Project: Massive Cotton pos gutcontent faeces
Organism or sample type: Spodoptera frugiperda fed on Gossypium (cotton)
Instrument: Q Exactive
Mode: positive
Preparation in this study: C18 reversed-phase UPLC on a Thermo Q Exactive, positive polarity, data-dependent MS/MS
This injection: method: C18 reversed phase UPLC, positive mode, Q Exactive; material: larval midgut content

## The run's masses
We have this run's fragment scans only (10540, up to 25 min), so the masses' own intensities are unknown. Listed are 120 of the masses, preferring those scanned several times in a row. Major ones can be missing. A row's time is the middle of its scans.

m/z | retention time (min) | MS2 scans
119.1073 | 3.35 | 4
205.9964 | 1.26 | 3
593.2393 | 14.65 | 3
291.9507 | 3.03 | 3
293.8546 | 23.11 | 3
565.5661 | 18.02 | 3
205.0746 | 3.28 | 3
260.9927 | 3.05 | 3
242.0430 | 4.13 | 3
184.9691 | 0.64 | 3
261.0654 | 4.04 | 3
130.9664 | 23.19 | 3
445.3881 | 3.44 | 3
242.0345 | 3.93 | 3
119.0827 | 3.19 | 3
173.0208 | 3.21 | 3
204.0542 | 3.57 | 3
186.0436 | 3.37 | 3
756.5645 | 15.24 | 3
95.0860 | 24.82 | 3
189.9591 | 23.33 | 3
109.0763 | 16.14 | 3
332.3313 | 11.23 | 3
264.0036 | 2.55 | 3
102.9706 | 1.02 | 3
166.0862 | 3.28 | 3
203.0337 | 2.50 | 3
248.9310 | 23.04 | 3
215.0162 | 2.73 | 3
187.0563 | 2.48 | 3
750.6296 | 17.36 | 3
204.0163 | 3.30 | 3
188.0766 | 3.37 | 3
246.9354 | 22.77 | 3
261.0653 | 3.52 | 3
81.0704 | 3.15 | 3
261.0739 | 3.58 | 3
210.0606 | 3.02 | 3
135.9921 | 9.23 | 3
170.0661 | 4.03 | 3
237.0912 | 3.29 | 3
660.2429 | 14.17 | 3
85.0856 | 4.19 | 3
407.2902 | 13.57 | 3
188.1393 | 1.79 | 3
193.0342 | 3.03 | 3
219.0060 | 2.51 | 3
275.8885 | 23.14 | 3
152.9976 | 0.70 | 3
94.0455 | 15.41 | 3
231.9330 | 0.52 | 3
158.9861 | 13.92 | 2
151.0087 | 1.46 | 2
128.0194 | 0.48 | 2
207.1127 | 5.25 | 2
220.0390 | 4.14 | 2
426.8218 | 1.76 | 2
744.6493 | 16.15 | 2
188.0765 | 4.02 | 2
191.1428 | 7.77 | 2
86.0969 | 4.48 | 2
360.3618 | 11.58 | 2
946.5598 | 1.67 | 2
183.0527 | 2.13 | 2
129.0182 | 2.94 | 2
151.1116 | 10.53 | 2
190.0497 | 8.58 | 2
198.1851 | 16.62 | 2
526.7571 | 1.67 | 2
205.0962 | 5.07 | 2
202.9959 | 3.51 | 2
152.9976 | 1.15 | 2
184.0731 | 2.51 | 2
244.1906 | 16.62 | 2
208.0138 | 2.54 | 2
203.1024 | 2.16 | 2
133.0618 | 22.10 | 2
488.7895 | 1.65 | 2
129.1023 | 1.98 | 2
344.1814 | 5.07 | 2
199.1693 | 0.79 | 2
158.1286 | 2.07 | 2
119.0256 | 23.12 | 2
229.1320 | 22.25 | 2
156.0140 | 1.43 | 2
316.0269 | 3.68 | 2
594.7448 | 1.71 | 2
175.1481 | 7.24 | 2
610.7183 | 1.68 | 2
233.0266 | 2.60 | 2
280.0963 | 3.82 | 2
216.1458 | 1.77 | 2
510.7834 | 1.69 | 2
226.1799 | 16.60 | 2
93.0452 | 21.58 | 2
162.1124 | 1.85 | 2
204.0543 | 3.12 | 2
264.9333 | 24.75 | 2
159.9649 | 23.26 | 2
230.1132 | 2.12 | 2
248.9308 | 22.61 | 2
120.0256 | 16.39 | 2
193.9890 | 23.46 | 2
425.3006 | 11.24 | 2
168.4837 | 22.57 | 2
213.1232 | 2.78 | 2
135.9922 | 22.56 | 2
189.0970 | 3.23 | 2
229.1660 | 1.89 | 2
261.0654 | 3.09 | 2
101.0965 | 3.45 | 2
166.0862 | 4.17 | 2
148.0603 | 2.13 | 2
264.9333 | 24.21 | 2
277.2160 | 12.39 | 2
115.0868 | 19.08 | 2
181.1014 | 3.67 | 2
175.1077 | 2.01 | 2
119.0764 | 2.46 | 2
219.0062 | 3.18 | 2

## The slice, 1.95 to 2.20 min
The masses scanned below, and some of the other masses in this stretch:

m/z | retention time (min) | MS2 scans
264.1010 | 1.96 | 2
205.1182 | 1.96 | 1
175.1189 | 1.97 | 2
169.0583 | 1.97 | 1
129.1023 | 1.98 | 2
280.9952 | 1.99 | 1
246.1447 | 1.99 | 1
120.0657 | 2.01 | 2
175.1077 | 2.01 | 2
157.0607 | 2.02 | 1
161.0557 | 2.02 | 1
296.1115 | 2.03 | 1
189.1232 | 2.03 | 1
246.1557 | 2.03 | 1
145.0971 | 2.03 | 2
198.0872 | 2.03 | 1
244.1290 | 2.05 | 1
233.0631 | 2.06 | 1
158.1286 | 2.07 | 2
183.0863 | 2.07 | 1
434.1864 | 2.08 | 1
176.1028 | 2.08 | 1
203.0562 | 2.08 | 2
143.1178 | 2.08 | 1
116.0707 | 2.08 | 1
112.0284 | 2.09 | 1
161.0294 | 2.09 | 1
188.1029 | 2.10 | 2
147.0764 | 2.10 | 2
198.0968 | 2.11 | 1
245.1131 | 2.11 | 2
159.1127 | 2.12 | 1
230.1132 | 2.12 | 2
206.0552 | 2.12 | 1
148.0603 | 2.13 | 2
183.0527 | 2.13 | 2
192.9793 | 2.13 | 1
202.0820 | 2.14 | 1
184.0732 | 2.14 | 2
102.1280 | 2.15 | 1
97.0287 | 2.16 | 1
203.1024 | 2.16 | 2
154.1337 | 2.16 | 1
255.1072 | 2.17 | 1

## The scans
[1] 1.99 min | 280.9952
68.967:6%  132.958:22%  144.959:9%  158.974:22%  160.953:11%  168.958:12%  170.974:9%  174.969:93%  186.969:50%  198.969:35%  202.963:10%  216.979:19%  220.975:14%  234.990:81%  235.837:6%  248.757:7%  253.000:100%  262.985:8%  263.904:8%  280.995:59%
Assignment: Reads as inorganic or metal-containing ion. (p = 0.80)

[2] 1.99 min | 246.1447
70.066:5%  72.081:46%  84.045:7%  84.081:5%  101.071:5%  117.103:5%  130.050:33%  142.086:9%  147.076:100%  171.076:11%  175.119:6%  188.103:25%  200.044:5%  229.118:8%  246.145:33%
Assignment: [M+H]+ of C10H19N3O4; a weak lead is H-Val-Gln-OH, CC(C)C(N)C(=O)NC(CCC(N)=O)C(=O)O or something close to it. (p = 0.52). Class: Carboxylic acids and derivatives.
Candidates for C10H19N3O4 [M+H]+, with the chance of each:
- H-Val-Gln-OH, CC(C)C(N)C(=O)NC(CCC(N)=O)C(=O)O 0.37
- none of these 0.63
Peak assignments:
- 70.066: C4H8N+ loss of C6H12N2O4
- 72.081: C4H10N+ loss of C6H10N2O4
- 84.045: C4H6NO+ loss of C6H14N2O3
- 84.081: C5H10N+ loss of C5H10N2O4
- 101.071: C4H9N2O+ loss of C6H11NO3
- 117.103: C5H13N2O+ loss of C5H7NO3
- 130.050: C5H8NO3+ loss of C5H12N2O
- 142.086: C7H12NO2+ loss of C3H8N2O2
- 147.076: C5H11N2O3+ loss of C5H9NO
- 171.076: C7H11N2O3+ loss of C3H9NO
- 188.103: C7H14N3O3+ loss of C3H6O
- 229.118: C10H17N2O4+ loss of NH3
- 246.145: C10H20N3O4+ precursor

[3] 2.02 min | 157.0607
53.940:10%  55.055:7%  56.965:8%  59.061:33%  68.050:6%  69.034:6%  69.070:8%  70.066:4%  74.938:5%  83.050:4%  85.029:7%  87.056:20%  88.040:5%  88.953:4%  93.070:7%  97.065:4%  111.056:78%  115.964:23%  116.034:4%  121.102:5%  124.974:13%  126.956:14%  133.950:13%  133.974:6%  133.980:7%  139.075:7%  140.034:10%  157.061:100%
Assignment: [M+H]+ of C6H8N2O3, probably 2-methyl-6-oxo-4,5-dihydro-1H-pyrimidine-4-carboxylic acid, CC1=NC(C(=O)O)CC(=O)N1. (p = 0.73).
Candidates for C6H8N2O3 [M+H]+, with the chance of each:
- 2-methyl-6-oxo-4,5-dihydro-1H-pyrimidine-4-carboxylic acid, CC1=NC(C(=O)O)CC(=O)N1 0.73
- none of these 0.27
Peak assignments:
- 55.055: C4H7+ loss of C2H2N2O3
- 59.061: C2H7N2+ loss of C4H2O3
- 68.050: C4H6N+ loss of C2H3NO3
- 69.034: C4H5O+ loss of C2H4N2O2
- 69.070: C5H9+ loss of CN2O3
- 70.066: C4H8N+ loss of C2HNO3
- 83.050: C5H7O+ loss of CH2N2O2
- 85.029: C4H5O2+ loss of C2H4N2O
- 87.056: C3H7N2O+ loss of C3H2O2
- 88.040: C3H6NO2+ loss of C3H3NO
- 111.056: C5H7N2O+ loss of CH2O2
- 116.034: C4H6NO3+ loss of C2H3N
- 140.034: C6H6NO3+ loss of NH3
- 157.061: C6H9N2O3+ precursor

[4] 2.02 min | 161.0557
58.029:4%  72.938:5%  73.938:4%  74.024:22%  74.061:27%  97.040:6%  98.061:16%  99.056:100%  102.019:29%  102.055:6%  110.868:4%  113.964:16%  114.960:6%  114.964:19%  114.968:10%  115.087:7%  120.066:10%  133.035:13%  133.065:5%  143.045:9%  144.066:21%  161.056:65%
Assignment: Tentative composition C5H9N2O4+. (p = 0.81).
Peak assignments:
- 58.029: C2H4NO+ loss of C3H5NO3
- 74.024: C2H4NO2+ loss of C3H5NO2
- 74.061: C3H8NO+ loss of C2HNO3
- 97.040: C4H5N2O+ loss of CH2O2 + H2O
- 99.056: C4H7N2O+ loss of CH2O3
- 102.019: C3H4NO3+ loss of C2H5NO
- 102.055: C4H8NO2+ loss of CHNO2
- 143.045: C5H7N2O3+ loss of H2O
- 161.056: C5H9N2O4+ precursor

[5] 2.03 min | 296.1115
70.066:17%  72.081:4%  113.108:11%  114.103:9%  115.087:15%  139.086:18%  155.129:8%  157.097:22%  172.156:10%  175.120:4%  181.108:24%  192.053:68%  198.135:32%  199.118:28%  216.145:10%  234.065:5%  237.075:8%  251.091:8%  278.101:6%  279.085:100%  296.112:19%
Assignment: Tentative composition C8H19N5O5P+. (p = 0.54).
Candidates for C8H18N5O5P [M+H]+, with the chance of each:
- CC(=O)NC(CCCNC(=N)NP(=O)(O)O)C(N)=O (in silico) 0.13
- none of these 0.87
Peak assignments:
- 70.066: C4H8N+
- 72.081: C4H10N+
- 113.108: C6H13N2+ loss of C2H6N3O5P
- 114.103: C5H12N3+ loss of C3H7N2O5P
- 115.087: C5H11N2O+ loss of C3H8N3O4P
- 139.086: C7H11N2O+ loss of CH8N3O4P
- 155.129: C7H15N4+ loss of CH4NO5P
- 157.097: C7H13N2O2+ loss of CH6N3O3P
- 172.156: C7H18N5+ loss of CHO5P
- 175.120: C6H15N4O2+ loss of C2H4NO3P
- 198.135: C8H16N5O+ loss of H3PO4
- 216.145: C8H18N5O2+ loss of HPO3
- 234.065: C7H13N3O4P+ loss of CH6N2O
- 237.075: C6H14N4O4P+ loss of C2H5NO
- 251.091: C7H16N4O4P+ loss of CH3NO
- 278.101: C8H17N5O4P+ loss of H2O
- 296.112: C8H19N5O5P+ precursor

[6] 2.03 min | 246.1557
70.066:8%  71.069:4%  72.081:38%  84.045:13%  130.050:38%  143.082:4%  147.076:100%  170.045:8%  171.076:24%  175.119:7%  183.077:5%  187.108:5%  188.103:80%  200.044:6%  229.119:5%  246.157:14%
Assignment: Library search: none. No formula scored well. Low-mass fragments fit 147.076 C5H11N2O3+.

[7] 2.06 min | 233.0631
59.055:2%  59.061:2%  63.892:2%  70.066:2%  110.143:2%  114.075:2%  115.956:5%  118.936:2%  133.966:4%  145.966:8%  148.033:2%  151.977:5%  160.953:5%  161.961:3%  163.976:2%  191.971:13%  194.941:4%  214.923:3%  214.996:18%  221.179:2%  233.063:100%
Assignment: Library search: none. No formula scored well.

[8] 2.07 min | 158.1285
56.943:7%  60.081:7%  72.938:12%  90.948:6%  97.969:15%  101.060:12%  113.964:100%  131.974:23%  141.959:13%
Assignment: Ion formula C7H16N3O+; adduct and structure open. A better scan would help confirm this. Much of the strong signal is not assigned to this ion.

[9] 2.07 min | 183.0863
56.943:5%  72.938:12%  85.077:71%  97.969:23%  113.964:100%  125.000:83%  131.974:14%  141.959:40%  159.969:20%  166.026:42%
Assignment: Tentative composition C6H15O6+. Much of the strong signal is not assigned to this ion.

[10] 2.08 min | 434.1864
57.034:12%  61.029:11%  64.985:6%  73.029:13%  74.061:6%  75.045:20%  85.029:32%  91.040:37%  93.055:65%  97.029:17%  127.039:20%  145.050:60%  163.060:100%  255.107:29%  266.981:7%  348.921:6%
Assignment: C15H32NO13+; most likely C15H28O13 as [M+NH4]+. No structure assigned. (p = 0.99). Class: Glycerolipids.
Candidates for C15H28O13 [M+NH4]+, with the chance of each:
- OCC(O)COC1OC(COC2OC(CO)C(O)C(O)C2O)C(O)C(O)C1O 0.09
- OCC1OC(OCC(O)COC2OC(CO)C(O)C(O)C2O)C(O)C(O)C1O 0.05
- 2-(D-glucopyranosyloxy)-3-hydroxypropyl D-galactopyranoside, OCC(COC1OC(CO)C(O)C(O)C1O)OC1OC(CO)C(O)C(O)C1O 0.04
- none of these 0.82
Peak assignments:
- 57.034: C3H5O+
- 61.029: C2H5O2+
- 73.029: C3H5O2+
- 75.045: C3H7O2+
- 85.029: C4H5O2+
- 91.040: C3H7O3+
- 93.055: C3H9O3+
- 97.029: C5H5O2+
- 127.039: C6H7O3+
- 145.050: C6H9O4+
- 163.060: C6H11O5+

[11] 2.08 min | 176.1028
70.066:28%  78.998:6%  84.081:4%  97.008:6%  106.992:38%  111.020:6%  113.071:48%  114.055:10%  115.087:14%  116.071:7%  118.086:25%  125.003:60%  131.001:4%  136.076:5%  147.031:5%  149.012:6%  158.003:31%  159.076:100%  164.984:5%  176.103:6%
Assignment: C6H14N3O3+; most likely C6H13N3O3 as [M+H]+. No structure assigned. (p = 0.98). Class: Carboxylic acids and derivatives.
Candidates for C6H13N3O3 [M+H]+, with the chance of each:
- Citrulline, NC(=O)NCCCC(N)C(=O)O 0.13
- none of these 0.87
Peak assignments:
- 70.066: C4H8N+ loss of C2H6N2O3
- 84.081: C5H10N+ loss of CH4N2O3
- 113.071: C5H9N2O+ loss of CH5NO2
- 114.055: C5H8NO2+ loss of CH6N2O
- 115.087: C5H11N2O+ loss of CH3NO2
- 116.071: C5H10NO2+ loss of CH4N2O
- 118.086: C5H12NO2+ loss of CH2N2O
- 159.076: C6H11N2O3+ loss of NH3
- 176.103: C6H14N3O3+ precursor

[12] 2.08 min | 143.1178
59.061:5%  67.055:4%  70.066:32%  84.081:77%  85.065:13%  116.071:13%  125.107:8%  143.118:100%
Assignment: Tentative composition C7H15N2O+. The call may need more than this one scan. (p = 0.84).
Peak assignments:
- 59.061: C2H7N2+ loss of C5H8O
- 67.055: C5H7+ loss of C2H8N2O
- 70.066: C4H8N+ loss of C3H7NO
- 84.081: C5H10N+ loss of C2H5NO
- 85.065: C5H9O+ loss of C2H6N2
- 125.107: C7H13N2+ loss of H2O
- 143.118: C7H15N2O+ precursor

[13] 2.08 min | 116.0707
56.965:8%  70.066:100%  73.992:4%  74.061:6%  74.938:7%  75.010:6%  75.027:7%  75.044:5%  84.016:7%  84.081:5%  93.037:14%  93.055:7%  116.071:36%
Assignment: Ion formula C5H10NO2+; adduct and structure open. (p = 0.98). Class: Carboxylic acids and derivatives. May be an in-source fragment.
Peak assignments:
- 70.066: C4H8N+ loss of CH2O2
- 74.061: C3H8NO+ loss of C2H2O
- 75.044: C3H7O2+ loss of C2H3N
- 116.071: C5H10NO2+ precursor

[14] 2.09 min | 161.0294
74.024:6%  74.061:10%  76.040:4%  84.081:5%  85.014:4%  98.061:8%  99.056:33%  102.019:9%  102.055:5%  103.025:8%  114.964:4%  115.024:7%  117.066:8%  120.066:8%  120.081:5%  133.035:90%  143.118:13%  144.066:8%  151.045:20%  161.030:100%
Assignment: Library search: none. No formula scored well. Mass differences fit CO to 133.035.

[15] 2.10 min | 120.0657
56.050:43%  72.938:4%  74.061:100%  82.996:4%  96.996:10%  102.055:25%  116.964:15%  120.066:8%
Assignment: C4H10NO3+; most likely C4H9NO3 as [M+H]+. No structure assigned. (p = 0.98). Class: Carboxylic acids and derivatives.
Peak assignments:
- 56.050: C3H6N+ loss of CH2O2 + H2O
- 74.061: C3H8NO+ loss of CH2O2
- 102.055: C4H8NO2+ loss of H2O
- 120.066: C4H10NO3+ precursor

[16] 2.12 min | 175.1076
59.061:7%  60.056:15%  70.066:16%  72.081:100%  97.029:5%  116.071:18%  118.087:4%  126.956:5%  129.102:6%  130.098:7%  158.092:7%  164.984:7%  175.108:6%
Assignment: C7H15N2O3+; most likely C7H14N2O3 as [M+H]+. No structure assigned. (p = 0.94). Class: Carboxylic acids and derivatives.
Candidates for C7H14N2O3 [M+H]+, with the chance of each:
- Gly-Val, CC(C)C(NC(=O)CN)C(=O)O 0.48
- none of these 0.52
Peak assignments:
- 59.061: C2H7N2+ loss of C5H8O3
- 70.066: C4H8N+ loss of C3H7NO3
- 72.081: C4H10N+ loss of C3H5NO3
- 97.029: C5H5O2+
- 116.071: C5H10NO2+ loss of C2H5NO
- 118.087: C5H12NO2+ loss of C2H3NO
- 129.102: C6H13N2O+ loss of CH2O2
- 175.108: C7H15N2O3+ precursor

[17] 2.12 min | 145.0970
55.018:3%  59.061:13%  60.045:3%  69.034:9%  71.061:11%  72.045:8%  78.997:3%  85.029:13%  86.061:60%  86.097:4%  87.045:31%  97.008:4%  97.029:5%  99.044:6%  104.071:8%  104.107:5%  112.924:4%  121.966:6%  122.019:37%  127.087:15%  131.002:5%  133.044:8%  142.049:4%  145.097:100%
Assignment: C6H13N2O2+; most likely C6H12N2O2 as [M+H]+. No structure assigned. (p = 0.94). Class: Carboxylic acids and derivatives.
Candidates for C6H12N2O2 [M+H]+, with the chance of each:
- CC(N)=NCCCC(=O)O (in silico) 0.12
- none of these 0.88
Peak assignments:
- 55.018: C3H3O+ loss of C3H10N2O
- 59.061: C2H7N2+ loss of C4H6O2
- 60.045: C2H6NO+ loss of C4H7NO
- 69.034: C4H5O+ loss of C2H8N2O
- 71.061: C3H7N2+ loss of C3H6O2
- 72.045: C3H6NO+ loss of C3H7NO
- 85.029: C4H5O2+ loss of C2H8N2
- 86.061: C4H8NO+ loss of C2H5NO
- 86.097: C5H12N+ loss of CHNO2
- 87.045: C4H7O2+ loss of C2H6N2
- 99.044: C5H7O2+ loss of CH6N2
- 104.071: C4H10NO2+ loss of C2H3N
- 127.087: C6H11N2O+ loss of H2O
- 145.097: C6H13N2O2+ precursor

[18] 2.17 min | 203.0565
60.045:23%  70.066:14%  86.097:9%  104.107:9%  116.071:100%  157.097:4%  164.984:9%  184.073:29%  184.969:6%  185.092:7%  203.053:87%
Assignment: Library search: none. No formula scored well. Low-mass fragments fit 116.071 C5H10NO2+, 86.097 C5H12N+, 60.045 C2H6NO+.

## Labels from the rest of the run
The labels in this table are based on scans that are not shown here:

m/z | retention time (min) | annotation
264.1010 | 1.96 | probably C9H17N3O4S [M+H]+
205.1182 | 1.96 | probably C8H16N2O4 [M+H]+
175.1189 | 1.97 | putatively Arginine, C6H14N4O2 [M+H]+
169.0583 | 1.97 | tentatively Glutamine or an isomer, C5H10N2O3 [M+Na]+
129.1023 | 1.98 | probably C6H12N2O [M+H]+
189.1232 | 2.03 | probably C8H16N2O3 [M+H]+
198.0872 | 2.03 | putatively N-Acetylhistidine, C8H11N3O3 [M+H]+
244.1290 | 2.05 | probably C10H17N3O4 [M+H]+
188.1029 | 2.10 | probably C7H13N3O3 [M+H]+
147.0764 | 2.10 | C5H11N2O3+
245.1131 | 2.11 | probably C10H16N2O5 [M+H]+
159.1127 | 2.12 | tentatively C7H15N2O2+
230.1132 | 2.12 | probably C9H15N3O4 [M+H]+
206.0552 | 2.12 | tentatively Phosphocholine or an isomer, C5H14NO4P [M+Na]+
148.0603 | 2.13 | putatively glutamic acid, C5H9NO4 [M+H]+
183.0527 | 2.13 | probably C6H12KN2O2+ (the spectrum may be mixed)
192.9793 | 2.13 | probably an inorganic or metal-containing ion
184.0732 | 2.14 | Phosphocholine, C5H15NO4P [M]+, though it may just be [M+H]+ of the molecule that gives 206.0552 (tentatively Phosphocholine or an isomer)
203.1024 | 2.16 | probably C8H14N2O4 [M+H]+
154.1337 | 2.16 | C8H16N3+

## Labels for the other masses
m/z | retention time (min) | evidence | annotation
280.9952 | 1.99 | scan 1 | probably an inorganic or metal-containing ion
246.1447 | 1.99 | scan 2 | tentatively H-Val-Gln-OH or an isomer, C10H19N3O4 [M+H]+
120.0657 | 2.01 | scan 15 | probably C4H9NO3 [M+H]+
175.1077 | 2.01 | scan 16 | probably C7H14N2O3 [M+H]+
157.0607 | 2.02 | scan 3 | likely 2-methyl-6-oxo-4,5-dihydro-1H-pyrimidine-4-carboxylic acid, C6H8N2O3 [M+H]+
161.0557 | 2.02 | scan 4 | tentatively C5H9N2O4+
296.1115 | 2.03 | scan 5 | tentatively C8H19N5O5P+
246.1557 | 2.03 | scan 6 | not assigned
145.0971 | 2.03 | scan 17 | probably C6H12N2O2 [M+H]+
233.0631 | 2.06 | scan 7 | not assigned
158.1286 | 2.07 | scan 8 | probably C7H16N3O+ (the spectrum may be mixed)
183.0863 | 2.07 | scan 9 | tentatively C6H15O6+ (the spectrum may be mixed)
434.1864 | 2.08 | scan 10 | probably C15H28O13 [M+NH4]+
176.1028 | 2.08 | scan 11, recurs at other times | probably C6H13N3O3 [M+H]+ (perhaps background, or a peak's tail)
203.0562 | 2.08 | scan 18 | not assigned
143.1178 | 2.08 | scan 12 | tentatively C7H15N2O+
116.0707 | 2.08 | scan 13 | C5H10NO2+
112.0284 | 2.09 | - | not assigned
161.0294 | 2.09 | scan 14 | not assigned
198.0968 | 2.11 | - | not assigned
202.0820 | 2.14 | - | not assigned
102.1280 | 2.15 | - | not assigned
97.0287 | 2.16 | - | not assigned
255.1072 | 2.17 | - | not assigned